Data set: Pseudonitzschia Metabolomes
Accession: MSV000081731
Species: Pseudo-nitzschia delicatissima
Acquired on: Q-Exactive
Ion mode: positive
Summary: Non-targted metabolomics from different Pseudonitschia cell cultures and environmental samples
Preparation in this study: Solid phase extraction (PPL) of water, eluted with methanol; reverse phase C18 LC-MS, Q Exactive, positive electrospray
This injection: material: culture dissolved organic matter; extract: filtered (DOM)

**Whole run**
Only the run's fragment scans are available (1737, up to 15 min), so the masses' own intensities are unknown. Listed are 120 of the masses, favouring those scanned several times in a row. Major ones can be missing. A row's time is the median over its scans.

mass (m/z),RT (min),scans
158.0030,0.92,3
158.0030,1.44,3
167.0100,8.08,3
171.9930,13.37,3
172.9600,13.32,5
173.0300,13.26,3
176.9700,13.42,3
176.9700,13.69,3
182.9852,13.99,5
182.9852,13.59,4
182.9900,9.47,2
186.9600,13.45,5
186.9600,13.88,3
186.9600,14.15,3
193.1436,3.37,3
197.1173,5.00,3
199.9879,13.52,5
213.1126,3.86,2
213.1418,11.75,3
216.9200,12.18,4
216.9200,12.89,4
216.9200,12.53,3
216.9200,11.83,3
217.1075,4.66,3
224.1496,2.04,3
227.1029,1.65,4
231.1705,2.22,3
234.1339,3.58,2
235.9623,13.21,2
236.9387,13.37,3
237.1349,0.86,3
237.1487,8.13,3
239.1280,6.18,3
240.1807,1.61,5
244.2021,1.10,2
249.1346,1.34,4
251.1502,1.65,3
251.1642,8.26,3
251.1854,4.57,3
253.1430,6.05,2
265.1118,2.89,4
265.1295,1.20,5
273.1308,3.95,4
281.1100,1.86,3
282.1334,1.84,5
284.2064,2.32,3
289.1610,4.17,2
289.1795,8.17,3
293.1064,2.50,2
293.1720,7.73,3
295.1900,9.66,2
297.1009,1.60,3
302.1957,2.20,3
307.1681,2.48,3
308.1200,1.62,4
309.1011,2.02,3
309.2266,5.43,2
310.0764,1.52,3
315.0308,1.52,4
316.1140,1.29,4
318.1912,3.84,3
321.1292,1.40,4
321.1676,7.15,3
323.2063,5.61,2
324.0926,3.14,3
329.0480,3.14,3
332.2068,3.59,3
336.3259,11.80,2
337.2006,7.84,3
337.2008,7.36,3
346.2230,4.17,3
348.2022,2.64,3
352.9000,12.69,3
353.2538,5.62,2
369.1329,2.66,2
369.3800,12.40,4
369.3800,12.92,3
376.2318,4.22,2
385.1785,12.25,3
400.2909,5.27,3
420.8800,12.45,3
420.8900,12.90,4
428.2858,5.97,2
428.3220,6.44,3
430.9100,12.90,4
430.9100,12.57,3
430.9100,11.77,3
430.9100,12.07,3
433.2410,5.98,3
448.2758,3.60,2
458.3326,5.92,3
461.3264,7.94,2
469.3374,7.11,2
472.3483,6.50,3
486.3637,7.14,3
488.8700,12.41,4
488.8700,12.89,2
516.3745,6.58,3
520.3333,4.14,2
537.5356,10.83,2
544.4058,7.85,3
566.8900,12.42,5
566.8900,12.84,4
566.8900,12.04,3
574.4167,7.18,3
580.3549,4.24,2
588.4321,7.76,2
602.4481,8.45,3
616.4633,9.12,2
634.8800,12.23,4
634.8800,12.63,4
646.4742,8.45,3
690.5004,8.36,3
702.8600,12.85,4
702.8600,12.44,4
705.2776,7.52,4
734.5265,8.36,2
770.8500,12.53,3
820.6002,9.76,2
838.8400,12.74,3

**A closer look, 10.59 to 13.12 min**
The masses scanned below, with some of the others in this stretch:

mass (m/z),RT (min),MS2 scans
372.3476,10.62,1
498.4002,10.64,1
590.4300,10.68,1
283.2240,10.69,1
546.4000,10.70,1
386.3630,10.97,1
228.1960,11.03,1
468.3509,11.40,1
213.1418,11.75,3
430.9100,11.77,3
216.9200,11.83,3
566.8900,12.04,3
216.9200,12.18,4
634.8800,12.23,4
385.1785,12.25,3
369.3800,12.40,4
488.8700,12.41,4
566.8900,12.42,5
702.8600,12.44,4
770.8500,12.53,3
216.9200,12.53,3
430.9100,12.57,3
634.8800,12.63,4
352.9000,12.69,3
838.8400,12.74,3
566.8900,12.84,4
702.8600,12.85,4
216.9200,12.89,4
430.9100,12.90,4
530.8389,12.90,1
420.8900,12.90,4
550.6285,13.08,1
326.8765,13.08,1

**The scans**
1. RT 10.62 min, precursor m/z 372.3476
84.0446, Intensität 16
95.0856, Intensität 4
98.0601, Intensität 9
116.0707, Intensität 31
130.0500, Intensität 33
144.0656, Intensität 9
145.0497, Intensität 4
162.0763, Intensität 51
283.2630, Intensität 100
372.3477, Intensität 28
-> The ion is C22H46NO3+. A better scan would help confirm this.
Chance of each structure:
  3-hydroxybutyl (Z)-octadec-9-enoate, CCCCCCCCC=CCCCCCCCC(=O)OCCC(C)O as [M+NH4]+: 0.22
  2-hexadecanoyloxyethyl-(2-hydroxyethyl)-dimethylazanium, CCCCCCCCCCCCCCCC(=O)OCC[N+](C)(C)CCO as [M]+: 0.05
  other: 0.73
Peak assignments:
  84.0446: C4H6NO+
  95.0856: C7H11+
  98.0601: C5H8NO+
  116.0707: C5H10NO2+
  283.2630: C18H35O2+ (loss of C4H11NO)
  372.3477: precursor

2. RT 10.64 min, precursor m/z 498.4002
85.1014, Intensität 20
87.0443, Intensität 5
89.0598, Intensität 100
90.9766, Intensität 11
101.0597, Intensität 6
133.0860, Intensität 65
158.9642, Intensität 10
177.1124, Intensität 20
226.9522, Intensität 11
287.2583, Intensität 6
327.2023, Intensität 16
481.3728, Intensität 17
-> [M+NH4]+ of C25H52O8; a weak lead is CCCCCCCCCCCOCCOCCOCCOCCOCCOCCOCCO or something close to it. Likely class: Organooxygen compounds.
Peak assignments:
  85.1014: C6H13+
  87.0443: C4H7O2+
  89.0598: C4H9O2+
  101.0597: C5H9O2+
  133.0860: C6H13O3+
  177.1124: C8H17O4+
  327.2023: C14H31O8+
  481.3728: C25H53O8+ (loss of NH3)

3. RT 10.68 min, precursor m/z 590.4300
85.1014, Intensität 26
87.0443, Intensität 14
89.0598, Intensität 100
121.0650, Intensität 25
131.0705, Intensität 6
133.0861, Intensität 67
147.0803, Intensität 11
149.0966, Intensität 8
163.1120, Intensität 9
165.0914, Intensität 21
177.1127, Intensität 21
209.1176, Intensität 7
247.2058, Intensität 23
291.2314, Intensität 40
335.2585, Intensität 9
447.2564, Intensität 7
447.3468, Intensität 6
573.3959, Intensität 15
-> [M+NH4]+ of C31H56O9; a weak lead is CCCCCCCCCc1ccc(OCCOCCOCCOCCOCCOCCOCCOCCO)cc1 or something close to it. Likely class: Phenol ethers.
Chance of each structure for C31H56O9 [M+NH4]+:
  CCCCCCCCCc1ccc(OCCOCCOCCOCCOCCOCCOCCOCCO)cc1: 0.30
  CCCCCCC(C)(C)c1ccc(OCCOCCOCCOCCOCCOCCOCCOCCO)cc1: 0.20
  other: 0.50
Peak assignments:
  85.1014: C6H13+
  87.0443: C4H7O2+
  121.0650: C8H9O+
  131.0705: C6H11O3+
  147.0803: C10H11O+
  149.0966: C10H13O+
  163.1120: C11H15O+
  165.0914: C10H13O2+
  209.1176: C12H17O3+
  247.2058: C17H27O+
  291.2314: C19H31O2+
  447.3468: C28H47O4+

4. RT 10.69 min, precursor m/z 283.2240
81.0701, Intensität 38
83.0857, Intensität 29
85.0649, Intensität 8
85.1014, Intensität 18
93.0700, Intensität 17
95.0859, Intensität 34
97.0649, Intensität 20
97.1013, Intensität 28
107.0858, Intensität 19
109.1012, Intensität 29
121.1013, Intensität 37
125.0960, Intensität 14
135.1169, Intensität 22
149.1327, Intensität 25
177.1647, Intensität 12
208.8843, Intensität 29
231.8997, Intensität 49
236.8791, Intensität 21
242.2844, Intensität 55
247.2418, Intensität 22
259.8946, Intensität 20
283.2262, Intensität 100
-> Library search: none. No formula scored well. Fragments with one fitting formula: 85.1014 C6H13+, 83.0857 C6H11+, 81.0701 C6H9+.

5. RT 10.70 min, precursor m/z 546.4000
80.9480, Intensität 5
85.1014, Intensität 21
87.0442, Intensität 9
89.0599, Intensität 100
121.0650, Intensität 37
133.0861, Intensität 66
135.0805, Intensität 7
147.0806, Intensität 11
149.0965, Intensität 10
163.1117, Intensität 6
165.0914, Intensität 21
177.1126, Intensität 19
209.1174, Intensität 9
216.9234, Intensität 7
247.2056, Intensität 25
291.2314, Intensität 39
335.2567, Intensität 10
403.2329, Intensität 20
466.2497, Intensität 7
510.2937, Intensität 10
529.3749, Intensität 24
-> [M+NH4]+ of C29H52O8; a weak lead is CCCCCCCCCc1ccc(OCCOCCOCCOCCOCCOCCOCCO)cc1 or something close to it. Likely class: Benzene and substituted derivatives.
Chance of each structure for C29H52O8 [M+NH4]+:
  CCCCCCCCCc1ccc(OCCOCCOCCOCCOCCOCCOCCO)cc1: 0.22
  CCCCCCC(C)(C)c1ccc(OCCOCCOCCOCCOCCOCCOCCO)cc1: 0.18
  other: 0.60
Peak assignments:
  85.1014: C6H13+
  87.0442: C4H7O2+
  121.0650: C8H9O+
  135.0805: C9H11O+
  147.0806: C10H11O+
  149.0965: C10H13O+
  163.1117: C11H15O+
  165.0914: C10H13O2+
  209.1174: C12H17O3+
  247.2056: C17H27O+
  291.2314: C19H31O2+
  403.2329: C20H35O8+
  529.3749: C29H53O8+ (loss of NH3)

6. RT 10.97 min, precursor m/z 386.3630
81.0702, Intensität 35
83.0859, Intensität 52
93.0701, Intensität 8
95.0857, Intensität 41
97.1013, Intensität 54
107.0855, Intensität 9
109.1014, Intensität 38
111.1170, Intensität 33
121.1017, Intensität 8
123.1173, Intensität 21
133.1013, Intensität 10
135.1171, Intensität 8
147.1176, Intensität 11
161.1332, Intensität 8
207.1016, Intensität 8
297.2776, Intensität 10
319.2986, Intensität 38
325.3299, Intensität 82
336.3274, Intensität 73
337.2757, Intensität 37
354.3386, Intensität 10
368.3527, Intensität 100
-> Ion C23H48NO3+, likely [M+H]+ of C23H47NO3; structure open. Likely class: Fatty Acyls.
Peak assignments:
  81.0702: C6H9+
  83.0859: C6H11+
  93.0701: C7H9+
  95.0857: C7H11+
  97.1013: C7H13+
  107.0855: C8H11+
  109.1014: C8H13+
  111.1170: C8H15+
  121.1017: C9H13+
  123.1173: C9H15+
  133.1013: C10H13+
  135.1171: C10H15+
  147.1176: C11H15+
  161.1332: C12H17+
  319.2986: C22H39O+
  336.3274: C22H42NO+
  354.3386: C22H44NO2+ (loss of CH4O)
  368.3527: C23H46NO2+ (loss of H2O)

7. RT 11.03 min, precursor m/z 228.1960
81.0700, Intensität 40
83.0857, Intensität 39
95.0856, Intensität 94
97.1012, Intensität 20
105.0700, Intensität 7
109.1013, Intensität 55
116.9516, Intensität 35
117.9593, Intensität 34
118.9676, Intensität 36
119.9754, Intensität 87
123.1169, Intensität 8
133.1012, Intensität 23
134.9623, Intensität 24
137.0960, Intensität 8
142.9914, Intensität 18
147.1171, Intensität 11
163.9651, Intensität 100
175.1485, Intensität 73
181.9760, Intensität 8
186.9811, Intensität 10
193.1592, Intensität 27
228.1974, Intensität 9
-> The ion is C13H26NO2+.
Peak assignments:
  81.0700: C6H9+
  83.0857: C6H11+
  95.0856: C7H11+
  97.1012: C7H13+
  105.0700: C8H9+
  109.1013: C8H13+
  123.1169: C9H15+
  133.1012: C10H13+
  147.1171: C11H15+
  175.1485: C13H19+ (loss of 2 H2O + NH3)
  193.1592: C13H21O+ (loss of H2O + NH3)
  228.1974: precursor

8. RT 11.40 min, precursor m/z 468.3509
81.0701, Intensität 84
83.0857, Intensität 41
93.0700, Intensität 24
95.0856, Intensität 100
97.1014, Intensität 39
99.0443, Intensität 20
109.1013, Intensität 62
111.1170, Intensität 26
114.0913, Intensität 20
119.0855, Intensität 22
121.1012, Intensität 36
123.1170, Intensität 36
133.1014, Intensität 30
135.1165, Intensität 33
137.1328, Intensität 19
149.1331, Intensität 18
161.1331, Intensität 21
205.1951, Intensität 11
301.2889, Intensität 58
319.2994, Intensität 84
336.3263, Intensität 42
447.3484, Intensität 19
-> Tentative composition C27H50NO3S+.
Peak assignments:
  81.0701: C6H9+
  83.0857: C6H11+
  93.0700: C7H9+
  95.0856: C7H11+
  97.1014: C7H13+
  99.0443: C5H7O2+
  109.1013: C8H13+
  111.1170: C8H15+
  114.0913: C6H12NO+
  119.0855: C9H11+
  121.1012: C9H13+
  123.1170: C9H15+
  133.1014: C10H13+
  135.1165: C10H15+
  137.1328: C10H17+
  149.1331: C11H17+
  161.1331: C12H17+
  205.1951: C15H25+
  301.2889: C22H37+
  319.2994: C22H39O+
  336.3263: C22H42NO+

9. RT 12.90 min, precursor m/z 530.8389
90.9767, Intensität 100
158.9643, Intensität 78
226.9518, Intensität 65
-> Probably not a sample metabolite as such: salt cluster ion, C5H9O12Cl2Na7K+.

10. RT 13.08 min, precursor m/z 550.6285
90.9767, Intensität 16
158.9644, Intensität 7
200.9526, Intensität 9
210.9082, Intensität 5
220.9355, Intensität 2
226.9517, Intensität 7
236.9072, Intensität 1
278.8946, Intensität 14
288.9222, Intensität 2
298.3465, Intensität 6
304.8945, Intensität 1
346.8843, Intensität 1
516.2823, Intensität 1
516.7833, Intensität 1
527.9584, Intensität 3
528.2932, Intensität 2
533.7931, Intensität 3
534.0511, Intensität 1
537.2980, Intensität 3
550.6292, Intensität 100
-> Reads as inorganic or metal-containing ion.

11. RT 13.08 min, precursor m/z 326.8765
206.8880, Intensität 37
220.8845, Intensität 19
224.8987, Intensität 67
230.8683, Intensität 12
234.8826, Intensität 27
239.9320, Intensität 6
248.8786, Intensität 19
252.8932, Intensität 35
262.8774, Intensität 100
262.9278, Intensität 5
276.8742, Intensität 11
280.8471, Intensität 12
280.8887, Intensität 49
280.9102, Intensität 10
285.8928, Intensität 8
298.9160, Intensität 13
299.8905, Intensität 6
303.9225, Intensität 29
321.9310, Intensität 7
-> Reads as inorganic or metal-containing ion.

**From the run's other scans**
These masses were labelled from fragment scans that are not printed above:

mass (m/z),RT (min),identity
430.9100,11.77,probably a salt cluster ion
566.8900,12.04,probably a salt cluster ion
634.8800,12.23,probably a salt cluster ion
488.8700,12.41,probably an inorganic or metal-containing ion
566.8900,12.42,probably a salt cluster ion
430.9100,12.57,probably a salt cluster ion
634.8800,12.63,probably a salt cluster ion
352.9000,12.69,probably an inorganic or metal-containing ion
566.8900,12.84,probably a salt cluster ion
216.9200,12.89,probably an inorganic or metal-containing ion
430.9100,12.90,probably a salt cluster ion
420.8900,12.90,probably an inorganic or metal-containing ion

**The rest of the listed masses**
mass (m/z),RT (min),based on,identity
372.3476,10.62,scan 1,probably C22H46NO3+
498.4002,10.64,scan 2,"tentatively CCCCCCCCCCCOCCOCCOCCOCCOCCOCCOCCO or an isomer, C25H52O8 [M+NH4]+, usually a lab contaminant"
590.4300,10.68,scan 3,"tentatively CCCCCCCCCc1ccc(OCCOCCOCCOCCOCCOCCOCCOCCO)cc1 or an isomer, C31H56O9 [M+NH4]+, usually a lab contaminant"
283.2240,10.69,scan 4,unlabelled
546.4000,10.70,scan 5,"tentatively CCCCCCCCCc1ccc(OCCOCCOCCOCCOCCOCCOCCO)cc1 or an isomer, C29H52O8 [M+NH4]+, usually a lab contaminant"
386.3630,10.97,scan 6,probably C23H47NO3 [M+H]+
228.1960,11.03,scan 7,C13H26NO2+
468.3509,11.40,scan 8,tentatively C27H50NO3S+
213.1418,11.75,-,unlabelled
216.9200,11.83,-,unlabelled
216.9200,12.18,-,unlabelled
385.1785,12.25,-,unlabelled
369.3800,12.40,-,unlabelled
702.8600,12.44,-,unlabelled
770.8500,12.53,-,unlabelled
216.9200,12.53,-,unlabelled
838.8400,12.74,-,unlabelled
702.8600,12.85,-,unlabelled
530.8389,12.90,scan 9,probably a salt cluster ion
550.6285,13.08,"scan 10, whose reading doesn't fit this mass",unlabelled
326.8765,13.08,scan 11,probably an inorganic or metal-containing ion